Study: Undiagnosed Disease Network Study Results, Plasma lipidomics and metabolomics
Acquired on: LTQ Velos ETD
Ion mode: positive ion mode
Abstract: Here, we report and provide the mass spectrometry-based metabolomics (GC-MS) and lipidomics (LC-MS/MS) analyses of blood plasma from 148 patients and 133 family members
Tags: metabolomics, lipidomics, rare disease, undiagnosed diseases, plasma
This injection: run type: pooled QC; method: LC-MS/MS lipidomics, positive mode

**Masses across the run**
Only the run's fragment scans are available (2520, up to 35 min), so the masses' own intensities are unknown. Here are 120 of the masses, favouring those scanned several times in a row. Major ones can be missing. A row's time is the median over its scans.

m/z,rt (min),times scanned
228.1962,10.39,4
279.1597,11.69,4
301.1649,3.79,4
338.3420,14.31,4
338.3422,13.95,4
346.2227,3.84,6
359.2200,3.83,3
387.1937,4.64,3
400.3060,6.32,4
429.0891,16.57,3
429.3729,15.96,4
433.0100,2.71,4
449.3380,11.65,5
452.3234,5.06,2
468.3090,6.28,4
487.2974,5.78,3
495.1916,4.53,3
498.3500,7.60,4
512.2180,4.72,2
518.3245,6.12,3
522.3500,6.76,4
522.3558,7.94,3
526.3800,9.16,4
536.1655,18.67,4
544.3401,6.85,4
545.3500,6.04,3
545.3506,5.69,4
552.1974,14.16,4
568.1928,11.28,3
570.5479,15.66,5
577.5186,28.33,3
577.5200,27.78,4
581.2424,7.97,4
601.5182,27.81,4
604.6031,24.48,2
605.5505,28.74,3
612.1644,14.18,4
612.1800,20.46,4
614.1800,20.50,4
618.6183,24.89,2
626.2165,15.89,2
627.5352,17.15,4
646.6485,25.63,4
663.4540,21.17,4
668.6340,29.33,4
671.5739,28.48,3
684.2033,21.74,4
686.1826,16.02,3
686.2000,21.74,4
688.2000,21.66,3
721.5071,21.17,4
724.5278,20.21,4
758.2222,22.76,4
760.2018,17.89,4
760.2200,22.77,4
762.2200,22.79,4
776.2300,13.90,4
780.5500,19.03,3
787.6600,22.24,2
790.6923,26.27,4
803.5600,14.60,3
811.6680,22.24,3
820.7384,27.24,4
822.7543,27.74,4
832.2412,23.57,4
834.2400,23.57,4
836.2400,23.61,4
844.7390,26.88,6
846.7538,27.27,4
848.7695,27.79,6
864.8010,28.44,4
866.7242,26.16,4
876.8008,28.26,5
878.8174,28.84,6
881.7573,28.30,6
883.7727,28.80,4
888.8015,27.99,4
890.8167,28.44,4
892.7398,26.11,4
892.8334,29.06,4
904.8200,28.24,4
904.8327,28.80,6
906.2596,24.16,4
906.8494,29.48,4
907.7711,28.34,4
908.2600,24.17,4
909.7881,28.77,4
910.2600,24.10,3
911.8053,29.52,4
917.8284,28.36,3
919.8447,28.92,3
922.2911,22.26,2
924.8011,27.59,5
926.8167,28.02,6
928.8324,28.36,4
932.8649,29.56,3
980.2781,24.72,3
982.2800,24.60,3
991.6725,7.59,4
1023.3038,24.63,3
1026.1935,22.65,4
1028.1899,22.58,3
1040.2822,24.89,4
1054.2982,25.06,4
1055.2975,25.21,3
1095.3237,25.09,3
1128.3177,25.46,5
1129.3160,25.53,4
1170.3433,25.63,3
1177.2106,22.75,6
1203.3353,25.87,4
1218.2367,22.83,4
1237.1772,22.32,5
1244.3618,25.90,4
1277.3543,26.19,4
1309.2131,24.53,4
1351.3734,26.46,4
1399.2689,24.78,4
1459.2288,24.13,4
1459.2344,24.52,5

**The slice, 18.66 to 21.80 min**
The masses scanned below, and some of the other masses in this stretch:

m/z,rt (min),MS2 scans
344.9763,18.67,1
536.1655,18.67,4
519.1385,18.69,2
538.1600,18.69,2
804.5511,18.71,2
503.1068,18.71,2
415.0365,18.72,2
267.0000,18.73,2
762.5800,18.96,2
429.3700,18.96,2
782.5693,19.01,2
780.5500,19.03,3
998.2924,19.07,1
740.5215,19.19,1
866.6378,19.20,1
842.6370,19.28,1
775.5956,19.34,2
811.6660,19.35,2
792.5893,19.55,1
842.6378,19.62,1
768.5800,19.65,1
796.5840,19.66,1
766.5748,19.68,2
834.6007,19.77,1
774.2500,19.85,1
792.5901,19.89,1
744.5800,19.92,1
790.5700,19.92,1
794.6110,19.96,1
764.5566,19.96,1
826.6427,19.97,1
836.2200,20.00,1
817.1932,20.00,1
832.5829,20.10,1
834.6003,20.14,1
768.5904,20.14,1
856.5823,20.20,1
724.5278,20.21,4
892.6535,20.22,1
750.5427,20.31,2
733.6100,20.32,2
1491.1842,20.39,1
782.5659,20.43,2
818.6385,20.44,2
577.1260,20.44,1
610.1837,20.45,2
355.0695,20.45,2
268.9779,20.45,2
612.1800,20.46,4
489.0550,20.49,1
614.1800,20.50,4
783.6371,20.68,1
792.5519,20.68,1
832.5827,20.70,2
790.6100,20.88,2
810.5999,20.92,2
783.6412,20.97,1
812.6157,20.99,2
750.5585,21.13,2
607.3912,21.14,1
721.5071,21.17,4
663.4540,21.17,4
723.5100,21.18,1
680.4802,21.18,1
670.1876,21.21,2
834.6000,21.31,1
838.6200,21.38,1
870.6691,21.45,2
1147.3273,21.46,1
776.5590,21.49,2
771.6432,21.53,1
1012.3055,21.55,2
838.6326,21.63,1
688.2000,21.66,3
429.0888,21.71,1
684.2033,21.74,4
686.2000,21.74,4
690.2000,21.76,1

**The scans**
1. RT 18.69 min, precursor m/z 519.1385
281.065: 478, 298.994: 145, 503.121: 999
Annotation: Reads as siloxane background ion. This scan alone may not settle the call. Estimated probability 0.93.

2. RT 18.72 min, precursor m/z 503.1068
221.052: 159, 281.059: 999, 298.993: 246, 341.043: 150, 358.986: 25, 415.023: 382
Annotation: Reads as siloxane background ion. This scan alone may not settle the call. Estimated probability 0.93.

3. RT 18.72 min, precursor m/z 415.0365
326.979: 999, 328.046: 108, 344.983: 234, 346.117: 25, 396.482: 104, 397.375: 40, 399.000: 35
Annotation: Reads as inorganic or metal-containing ion. Estimated probability 0.80.

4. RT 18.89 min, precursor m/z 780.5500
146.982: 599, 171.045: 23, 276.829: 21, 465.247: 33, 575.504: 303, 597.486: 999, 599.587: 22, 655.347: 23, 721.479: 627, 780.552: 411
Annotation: Ion C42H80NNaO8P+, likely [M+Na]+ of C42H80NO8P; structure open. Estimated probability 0.83.
Peak assignments: 780.552 = C42H80NNaO8P+ (precursor) | 721.479 = C39H71NaO8P+ | 146.982 = C2H5NaO4P+

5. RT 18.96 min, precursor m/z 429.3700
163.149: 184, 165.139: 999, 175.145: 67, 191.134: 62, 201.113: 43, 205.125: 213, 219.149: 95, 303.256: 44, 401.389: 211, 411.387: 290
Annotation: Ion formula C29H49O2+; adduct and structure open. This scan alone may not settle the call. Some main peaks are unassigned, so the spectrum may be mixed.

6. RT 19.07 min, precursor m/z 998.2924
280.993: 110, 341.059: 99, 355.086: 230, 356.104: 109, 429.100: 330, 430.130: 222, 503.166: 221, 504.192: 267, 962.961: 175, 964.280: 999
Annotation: Reads as siloxane background ion. This scan alone may not settle the call. Estimated probability 0.91.

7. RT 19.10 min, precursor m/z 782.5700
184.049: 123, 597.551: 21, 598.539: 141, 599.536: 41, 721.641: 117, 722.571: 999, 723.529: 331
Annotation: Best ion formula, uncertain: C44H81NO8P+. This scan alone may not settle the call.

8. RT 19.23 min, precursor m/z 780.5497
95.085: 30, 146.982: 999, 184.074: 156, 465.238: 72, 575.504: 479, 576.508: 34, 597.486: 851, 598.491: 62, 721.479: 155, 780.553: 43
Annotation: Ion C42H80NNaO8P+, likely [M+Na]+ of C42H80NO8P; structure open. Estimated probability 0.83. Class: Glycerophospholipids.
Peak assignments: 780.553 = C42H80NNaO8P+ (precursor) | 721.479 = C39H71NaO8P+ | 465.238 = C23H39NaO6P+ | 146.982 = C2H5NaO4P+

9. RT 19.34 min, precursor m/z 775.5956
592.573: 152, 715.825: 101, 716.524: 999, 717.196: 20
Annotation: Likely the lipid PC 34:2 (C42H80NO8P, [M+NH4]+). Estimated probability 0.81.
Peak assignments: 716.524 = C39H75NO8P+

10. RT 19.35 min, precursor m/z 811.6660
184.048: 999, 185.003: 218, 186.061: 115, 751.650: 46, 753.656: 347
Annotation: Best ion formula, uncertain: C47H92N2O6P+. This scan alone may not settle the call.

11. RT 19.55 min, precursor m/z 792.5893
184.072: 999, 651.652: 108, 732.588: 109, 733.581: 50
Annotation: Best ion formula, uncertain: C46H83NO7P+.

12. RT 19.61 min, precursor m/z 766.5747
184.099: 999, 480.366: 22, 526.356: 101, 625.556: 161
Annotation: Best ion formula, uncertain: C44H81NO7P+. This scan alone may not settle the call. Some main peaks are unassigned, so the spectrum may be mixed.

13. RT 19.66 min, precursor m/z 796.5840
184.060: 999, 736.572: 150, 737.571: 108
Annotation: Best ion formula, uncertain: C45H83NO8P+.
Peak assignments: 737.571 = C43H80NO6P+• | 184.060 = C8H10NO4+

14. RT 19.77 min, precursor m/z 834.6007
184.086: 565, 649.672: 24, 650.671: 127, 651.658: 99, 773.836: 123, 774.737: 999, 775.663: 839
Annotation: Best ion formula, uncertain: C48H85NO8P+. Some main peaks are unassigned, so the spectrum may be mixed.

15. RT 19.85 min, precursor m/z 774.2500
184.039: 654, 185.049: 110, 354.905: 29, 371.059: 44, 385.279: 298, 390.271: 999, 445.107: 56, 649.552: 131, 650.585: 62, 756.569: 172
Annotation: Reads as siloxane background ion. This scan alone may not settle the call. Estimated probability 0.91.

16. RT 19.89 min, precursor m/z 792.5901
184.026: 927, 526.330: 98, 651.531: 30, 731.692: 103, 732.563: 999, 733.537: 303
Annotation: Best ion formula, uncertain: C46H83NO7P+. This scan alone may not settle the call.

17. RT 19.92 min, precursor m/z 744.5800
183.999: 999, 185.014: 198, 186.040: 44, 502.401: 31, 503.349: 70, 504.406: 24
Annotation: Best ion formula, uncertain: C42H81NO7P+. The selected precursor is its M+2 isotope peak.

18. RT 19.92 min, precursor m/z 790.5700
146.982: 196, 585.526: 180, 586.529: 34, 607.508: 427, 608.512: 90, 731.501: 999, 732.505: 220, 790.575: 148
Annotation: Ion C44H82NNaO7P+, likely [M+Na]+ of C44H82NO7P; structure open. Estimated probability 0.77.
Peak assignments: 790.575 = C44H82NNaO7P+ (precursor) | 731.501 = C41H73NaO7P+ | 146.982 = C2H5NaO4P+

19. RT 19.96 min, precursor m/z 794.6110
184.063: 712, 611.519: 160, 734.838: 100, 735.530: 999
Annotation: Tentatively the lipid PC 38:3 (C46H86NO8P, [M+H-H2O]+). This scan alone may not settle the call. Estimated probability 0.66.
Peak assignments: 735.530 = C43H76O7P+

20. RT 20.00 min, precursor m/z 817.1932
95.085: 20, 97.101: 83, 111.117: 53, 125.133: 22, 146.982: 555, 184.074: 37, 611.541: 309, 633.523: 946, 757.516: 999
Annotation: Small ions: 111.117 C8H15+, 97.101 C7H13+. No confident formula. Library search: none.

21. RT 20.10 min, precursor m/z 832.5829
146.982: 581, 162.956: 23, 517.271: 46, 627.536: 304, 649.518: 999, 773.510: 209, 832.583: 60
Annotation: Tentatively the lipid PC 38:4 (C46H84NO8P, [M+Na]+). Estimated probability 0.50.
Peak assignments: 832.583 = C46H84NNaO8P+ (precursor) | 773.510 = C43H75NaO8P+ | 517.271 = C27H43NaO6P+ | 146.982 = C2H5NaO4P+

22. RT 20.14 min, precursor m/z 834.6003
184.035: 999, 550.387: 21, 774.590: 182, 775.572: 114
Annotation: Best ion formula, uncertain: C48H85NO8P+. This scan alone may not settle the call.

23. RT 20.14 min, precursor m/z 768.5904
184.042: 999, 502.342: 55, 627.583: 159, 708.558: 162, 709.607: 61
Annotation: Best ion formula, uncertain: C44H83NO7P+. This scan alone may not settle the call.

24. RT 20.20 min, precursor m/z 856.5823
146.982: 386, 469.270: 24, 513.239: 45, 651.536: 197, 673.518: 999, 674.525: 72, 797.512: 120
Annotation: Tentatively the lipid PC 40:6 (C48H84NO8P, [M+Na]+). Estimated probability 0.61.
Peak assignments: 797.512 = C45H75NaO8P+ | 513.239 = C27H39NaO6P+ | 146.982 = C2H5NaO4P+

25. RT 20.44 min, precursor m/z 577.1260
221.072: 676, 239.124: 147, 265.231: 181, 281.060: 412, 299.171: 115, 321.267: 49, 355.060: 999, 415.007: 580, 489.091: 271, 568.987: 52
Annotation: Reads as siloxane background ion. This scan alone may not settle the call. Estimated probability 0.93.

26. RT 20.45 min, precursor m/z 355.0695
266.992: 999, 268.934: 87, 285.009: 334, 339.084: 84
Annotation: Reads as siloxane background ion. This scan alone may not settle the call. Estimated probability 0.93.

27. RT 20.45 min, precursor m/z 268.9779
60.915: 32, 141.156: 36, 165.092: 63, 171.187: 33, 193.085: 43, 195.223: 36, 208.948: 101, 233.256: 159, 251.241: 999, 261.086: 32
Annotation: Reads as inorganic or metal-containing ion. This scan alone may not settle the call. Estimated probability 0.78.

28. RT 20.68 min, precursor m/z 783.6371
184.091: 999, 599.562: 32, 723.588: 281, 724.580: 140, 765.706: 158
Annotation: Best ion formula, uncertain: C45H88N2O6P+. This scan alone may not settle the call. Some main peaks are unassigned, so the spectrum may be mixed.

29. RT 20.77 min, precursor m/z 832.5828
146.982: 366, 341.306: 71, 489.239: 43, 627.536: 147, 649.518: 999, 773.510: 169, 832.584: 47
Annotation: Tentatively the lipid PC 38:4 (C46H84NO8P, [M+Na]+). Estimated probability 0.50.
Peak assignments: 832.584 = C46H84NNaO8P+ (precursor) | 773.510 = C43H75NaO8P+ | 489.239 = C25H39NaO6P+ | 341.306 = C21H41O3+ | 146.982 = C2H5NaO4P+

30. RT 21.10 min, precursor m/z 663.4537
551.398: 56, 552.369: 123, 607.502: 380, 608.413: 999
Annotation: Likely Tris(2,4-di-tert-butylphenyl)phosphate, CC(C)(C)c1ccc(OP(=O)(Oc2ccc(C(C)(C)C)cc2C(C)(C)C)Oc2ccc(C(C)(C)C)cc2C(C)(C)C)c(C(C)(C)C)c1 (C42H63O4P, [M+H]+). Estimated probability 0.78. Class: Organic phosphoric acids and derivatives. This scan alone may not settle the call.
Structure candidates for C42H63O4P [M+H]+, most likely first: Tris(2,4-di-tert-butylphenyl)phosphate, CC(C)(C)c1ccc(OP(=O)(Oc2ccc(C(C)(C)C)cc2C(C)(C)C)Oc2ccc(C(C)(C)C)cc2C(C)(C)C)c(C(C)(C)C)c1: 0.78 | other: 0.22

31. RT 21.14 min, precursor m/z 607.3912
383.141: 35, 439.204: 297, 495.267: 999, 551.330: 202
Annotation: Ion C38H56O4P+, likely [M+H]+ of C38H55O4P; structure open. Estimated probability 0.88.
Peak assignments: 551.330 = C34H48O4P+ | 495.267 = C30H40O4P+ | 439.204 = C26H32O4P+
Structure candidates for C38H55O4P [M+H]+, most likely first: CC(C)(C)c1ccc(OP(=O)(Oc2ccc(C(C)(C)C)cc2C(C)(C)C)Oc2ccc(C(C)(C)C)cc2C(C)(C)C)cc1 (in silico): 0.16 | (2-tert-butylphenyl) bis(2,4-ditert-butylphenyl) phosphate, CC(C)(C)c1ccc(OP(=O)(Oc2ccccc2C(C)(C)C)Oc2ccc(C(C)(C)C)cc2C(C)(C)C)c(C(C)(C)C)c1: 0.04 | other: 0.80

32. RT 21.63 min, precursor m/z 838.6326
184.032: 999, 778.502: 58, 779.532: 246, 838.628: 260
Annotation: Ion C48H89NO8P+, likely [M+H]+ of C48H88NO8P; structure open. Estimated probability 0.73.

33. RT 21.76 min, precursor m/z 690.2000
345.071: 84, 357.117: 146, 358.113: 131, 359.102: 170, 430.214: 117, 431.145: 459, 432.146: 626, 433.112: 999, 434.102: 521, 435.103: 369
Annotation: Ranked ion formulas (unconfirmed): C32H36NO16+, score 0.15. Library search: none.

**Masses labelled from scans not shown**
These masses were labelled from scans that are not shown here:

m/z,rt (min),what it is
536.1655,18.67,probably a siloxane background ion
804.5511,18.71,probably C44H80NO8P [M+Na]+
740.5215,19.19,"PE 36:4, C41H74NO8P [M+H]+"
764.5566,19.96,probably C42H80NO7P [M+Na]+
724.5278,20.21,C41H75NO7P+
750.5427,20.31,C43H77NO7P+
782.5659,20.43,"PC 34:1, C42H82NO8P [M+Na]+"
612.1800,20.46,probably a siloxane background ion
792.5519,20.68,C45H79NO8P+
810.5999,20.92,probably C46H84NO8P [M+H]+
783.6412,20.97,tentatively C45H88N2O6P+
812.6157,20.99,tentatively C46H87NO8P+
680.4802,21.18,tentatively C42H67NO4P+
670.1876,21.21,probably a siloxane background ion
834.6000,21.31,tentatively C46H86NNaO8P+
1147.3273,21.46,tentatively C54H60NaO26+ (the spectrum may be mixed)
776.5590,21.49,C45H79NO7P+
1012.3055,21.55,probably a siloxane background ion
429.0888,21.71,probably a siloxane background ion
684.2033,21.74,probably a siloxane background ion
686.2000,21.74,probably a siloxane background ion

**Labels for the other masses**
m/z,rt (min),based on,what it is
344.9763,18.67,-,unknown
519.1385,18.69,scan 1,probably a siloxane background ion
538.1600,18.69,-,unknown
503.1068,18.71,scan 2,probably a siloxane background ion
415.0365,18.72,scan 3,probably an inorganic or metal-containing ion
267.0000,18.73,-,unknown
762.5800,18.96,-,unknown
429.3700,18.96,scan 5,probably C29H49O2+ (the spectrum may be mixed)
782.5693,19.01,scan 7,tentatively C44H81NO8P+
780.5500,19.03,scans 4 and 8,probably C42H80NO8P [M+Na]+
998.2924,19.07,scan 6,probably a siloxane background ion
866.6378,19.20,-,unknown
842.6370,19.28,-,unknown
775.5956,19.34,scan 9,"likely PC 34:2, C42H80NO8P [M+NH4]+"
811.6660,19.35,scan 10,tentatively C47H92N2O6P+
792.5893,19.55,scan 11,tentatively C46H83NO7P+
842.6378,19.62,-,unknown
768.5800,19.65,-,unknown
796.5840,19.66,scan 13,tentatively C45H83NO8P+
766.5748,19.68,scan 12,tentatively C44H81NO7P+ (the spectrum may be mixed)
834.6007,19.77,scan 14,tentatively C48H85NO8P+ (the spectrum may be mixed)
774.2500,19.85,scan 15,probably a siloxane background ion
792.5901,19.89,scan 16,tentatively C46H83NO7P+
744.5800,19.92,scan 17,perhaps an isotope peak of C42H81NO7P+
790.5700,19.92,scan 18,probably C44H82NO7P [M+Na]+
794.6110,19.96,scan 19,"tentatively PC 38:3, C46H86NO8P [M+H-H2O]+"
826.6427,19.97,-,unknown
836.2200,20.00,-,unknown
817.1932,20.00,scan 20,unknown
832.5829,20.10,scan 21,"tentatively PC 38:4, C46H84NO8P [M+Na]+"
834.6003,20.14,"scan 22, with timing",probably [M+H]+ of the molecule that gives 856.5823 (tentatively PC 40:6)
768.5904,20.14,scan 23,tentatively C44H83NO7P+
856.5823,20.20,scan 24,"tentatively PC 40:6, C48H84NO8P [M+Na]+"
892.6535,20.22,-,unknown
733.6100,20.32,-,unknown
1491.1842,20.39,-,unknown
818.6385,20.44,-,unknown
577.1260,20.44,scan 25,probably a siloxane background ion
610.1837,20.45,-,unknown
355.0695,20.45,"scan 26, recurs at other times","probably a siloxane background ion (perhaps background, or a peak's tail)"
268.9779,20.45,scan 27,probably an inorganic or metal-containing ion
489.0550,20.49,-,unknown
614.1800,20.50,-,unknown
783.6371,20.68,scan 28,tentatively C45H88N2O6P+ (the spectrum may be mixed)
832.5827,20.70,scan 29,"tentatively PC 38:4, C46H84NO8P [M+Na]+"
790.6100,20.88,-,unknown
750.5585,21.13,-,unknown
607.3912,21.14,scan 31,probably C38H55O4P [M+H]+
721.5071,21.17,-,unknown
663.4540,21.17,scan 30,"likely Tris(2,4-di-tert-butylphenyl)phosphate, C42H63O4P [M+H]+, usually a lab contaminant"
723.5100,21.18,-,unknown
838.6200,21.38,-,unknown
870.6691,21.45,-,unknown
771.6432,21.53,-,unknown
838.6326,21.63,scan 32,probably C48H88NO8P [M+H]+
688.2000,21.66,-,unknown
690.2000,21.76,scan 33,unknown

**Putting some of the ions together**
- At 20.20 min, 2 masses probably come from one molecule, tentatively PC 40:6 (C48H84NO8P): 856.5823 [M+Na]+ and 834.6003 [M+H]+.